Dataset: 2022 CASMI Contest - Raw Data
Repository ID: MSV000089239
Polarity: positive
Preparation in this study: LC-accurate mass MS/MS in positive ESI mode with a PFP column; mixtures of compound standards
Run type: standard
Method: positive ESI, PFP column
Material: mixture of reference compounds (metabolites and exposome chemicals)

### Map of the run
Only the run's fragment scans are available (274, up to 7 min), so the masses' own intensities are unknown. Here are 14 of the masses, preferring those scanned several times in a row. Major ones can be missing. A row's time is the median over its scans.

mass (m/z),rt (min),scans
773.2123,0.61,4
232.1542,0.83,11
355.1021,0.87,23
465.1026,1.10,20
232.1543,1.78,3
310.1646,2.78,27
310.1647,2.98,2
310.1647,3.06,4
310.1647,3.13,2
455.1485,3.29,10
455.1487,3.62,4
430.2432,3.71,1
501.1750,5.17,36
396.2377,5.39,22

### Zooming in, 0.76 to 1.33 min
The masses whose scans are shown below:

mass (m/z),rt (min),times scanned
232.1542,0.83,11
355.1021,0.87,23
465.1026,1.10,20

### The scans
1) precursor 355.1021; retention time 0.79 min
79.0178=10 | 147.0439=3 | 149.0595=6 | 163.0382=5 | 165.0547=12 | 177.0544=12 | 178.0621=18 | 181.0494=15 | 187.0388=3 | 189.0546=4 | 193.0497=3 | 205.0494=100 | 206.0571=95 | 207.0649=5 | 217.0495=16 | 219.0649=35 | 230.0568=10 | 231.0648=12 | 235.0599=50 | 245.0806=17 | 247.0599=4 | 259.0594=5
Tentative: Isobiflorin (C16H18O9, [M+H]+), Cc1cc(=O)c2c(O)cc(O)c(C3OC(CO)C(O)C(O)C3O)c2o1, or a close isomer.
Fragment ions: 79.0178 C5H3O+ | 149.0595 C9H9O2+ | 163.0382 C9H7O3+ (C7H12O6 lost) | 165.0547 C9H9O3+ (C7H10O6 lost) | 177.0544 C10H9O3+ (C6H10O6 lost) | 178.0621 C10H10O3+• | 181.0494 C9H9O4+ (C7H10O5 lost) | 189.0546 C11H9O3+ (C5H10O6 lost) | 193.0497 C10H9O4+ (C6H10O5 lost) | 205.0494 C11H9O4+ (C5H10O5 lost) | 206.0571 C11H10O4+• | 207.0649 C11H11O4+ (C5H8O5 lost) | 217.0495 C12H9O4+ (C4H10O5 lost) | 219.0649 C12H11O4+ (C4H8O5 lost) | 231.0648 C13H11O4+ (C3H8O5 lost) | 235.0599 C12H11O5+ (C4H8O4 lost) | 245.0806 C14H13O4+ (C2H6O5 lost) | 247.0599 C13H11O5+ (C3H8O4 lost) | 259.0594 C14H11O5+

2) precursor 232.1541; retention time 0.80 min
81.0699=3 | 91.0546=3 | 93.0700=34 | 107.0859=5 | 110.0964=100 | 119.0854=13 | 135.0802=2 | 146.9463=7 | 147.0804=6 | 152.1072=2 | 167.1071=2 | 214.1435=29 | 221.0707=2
Ion formula C11H22NO4+; adduct and structure open. Estimated probability 1.00.
Fragment ions: 93.0700 C7H9+ | 107.0859 C8H11+ | 110.0964 C7H12N+ (C4H10O4 lost) | 119.0854 C9H11+ | 147.0804 C10H11O+ | 214.1435 C11H20NO3+ (H2O lost)

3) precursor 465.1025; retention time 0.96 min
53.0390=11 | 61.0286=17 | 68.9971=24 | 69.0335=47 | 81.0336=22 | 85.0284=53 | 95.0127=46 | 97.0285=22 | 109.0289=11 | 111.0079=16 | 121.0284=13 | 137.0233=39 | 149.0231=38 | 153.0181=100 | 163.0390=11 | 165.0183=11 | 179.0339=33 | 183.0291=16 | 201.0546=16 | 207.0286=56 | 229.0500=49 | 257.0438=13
Level 3: C21H20O12 | [M+H]+ | Hyperoside or isomer | OC1C(O)C(CO)OC(Oc2c(-c3ccc(O)c(O)c3)oc3cc(O)cc(O)c3c2=O)C1O.
Fragment ions: 53.0390 C4H5+ | 61.0286 C2H5O2+ | 68.9971 C3HO2+ | 69.0335 C4H5O+ | 81.0336 C5H5O+ | 85.0284 C4H5O2+ | 97.0285 C5H5O2+ | 109.0289 C6H5O2+ | 111.0079 C5H3O3+ | 121.0284 C7H5O2+ | 137.0233 C7H5O3+ | 149.0231 C8H5O3+ | 153.0181 C7H5O4+ | 163.0390 C9H7O3+ | 165.0183 C8H5O4+ | 183.0291 C8H7O5+ | 201.0546 C12H9O3+ | 207.0286 C10H7O5+ | 229.0500 C13H9O4+ | 257.0438 C14H9O5+

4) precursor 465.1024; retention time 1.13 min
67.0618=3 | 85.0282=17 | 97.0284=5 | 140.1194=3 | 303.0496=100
Ion formula C21H21O12+; adduct and structure open. Estimated probability 1.00. Class: Flavonoids.
Fragment ions: 85.0282 C4H5O2+ | 97.0284 C5H5O2+ | 303.0496 C15H11O7+ (C6H10O5 lost)

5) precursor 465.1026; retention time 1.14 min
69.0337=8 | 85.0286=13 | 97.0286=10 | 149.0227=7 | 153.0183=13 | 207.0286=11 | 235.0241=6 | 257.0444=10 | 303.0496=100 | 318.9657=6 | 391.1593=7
Formula C21H20O12, ion [M+H]+. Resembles Hyperoside (O=c1c(OC2OC(CO)C(O)C(O)C2O)c(-c2ccc(O)c(O)c2)oc2cc(O)cc(O)c12) but not peak for peak; possibly an isomer. Could also be Isoquercitroside (O=c1c(OC2OC(C(O)CO)C(O)C2O)c(-c2ccc(O)c(O)c2)oc2cc(O)cc(O)c12).
Fragment ions: 85.0286 C4H5O2+ | 97.0286 C5H5O2+ | 153.0183 C7H5O4+ | 257.0444 C14H9O5+ | 303.0496 C15H11O7+ (C6H10O5 lost)

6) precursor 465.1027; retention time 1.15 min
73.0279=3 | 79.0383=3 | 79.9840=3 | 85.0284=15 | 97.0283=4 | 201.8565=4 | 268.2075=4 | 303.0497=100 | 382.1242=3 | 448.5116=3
Ion formula C21H21O12+; adduct and structure open. Estimated probability 1.00.
Fragment ions: 85.0284 C4H5O2+ | 303.0497 C15H11O7+ (C6H10O5 lost)

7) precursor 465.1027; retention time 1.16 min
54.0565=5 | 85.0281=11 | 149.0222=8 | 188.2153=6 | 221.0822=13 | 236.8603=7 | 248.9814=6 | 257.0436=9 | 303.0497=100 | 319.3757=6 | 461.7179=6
Ion formula C21H21O12+; adduct and structure open. Estimated probability 1.00.
Fragment ions: 85.0281 C4H5O2+ | 257.0436 C14H9O5+ | 303.0497 C15H11O7+ (C6H10O5 lost)

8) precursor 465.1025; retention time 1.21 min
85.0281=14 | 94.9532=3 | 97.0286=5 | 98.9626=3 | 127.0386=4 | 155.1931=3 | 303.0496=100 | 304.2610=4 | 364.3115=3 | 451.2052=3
Ion formula C21H21O12+; adduct and structure open. Estimated probability 1.00. Class: Flavonoids.
Fragment ions: 85.0281 C4H5O2+ | 97.0286 C5H5O2+ | 127.0386 C6H7O3+ | 303.0496 C15H11O7+ (C6H10O5 lost)

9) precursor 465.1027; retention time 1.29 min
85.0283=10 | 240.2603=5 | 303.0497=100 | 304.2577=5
Ion formula C21H21O12+; adduct and structure open. Estimated probability 0.99.
Fragment ions: 85.0283 C4H5O2+ | 303.0497 C15H11O7+ (C6H10O5 lost)

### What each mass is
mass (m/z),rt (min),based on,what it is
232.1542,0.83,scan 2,C11H22NO4+
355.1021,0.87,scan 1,"tentatively Isobiflorin or an isomer, C16H18O9 [M+H]+"
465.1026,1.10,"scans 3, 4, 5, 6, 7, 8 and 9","tentatively Hyperoside or an isomer, C21H20O12 [M+H]+"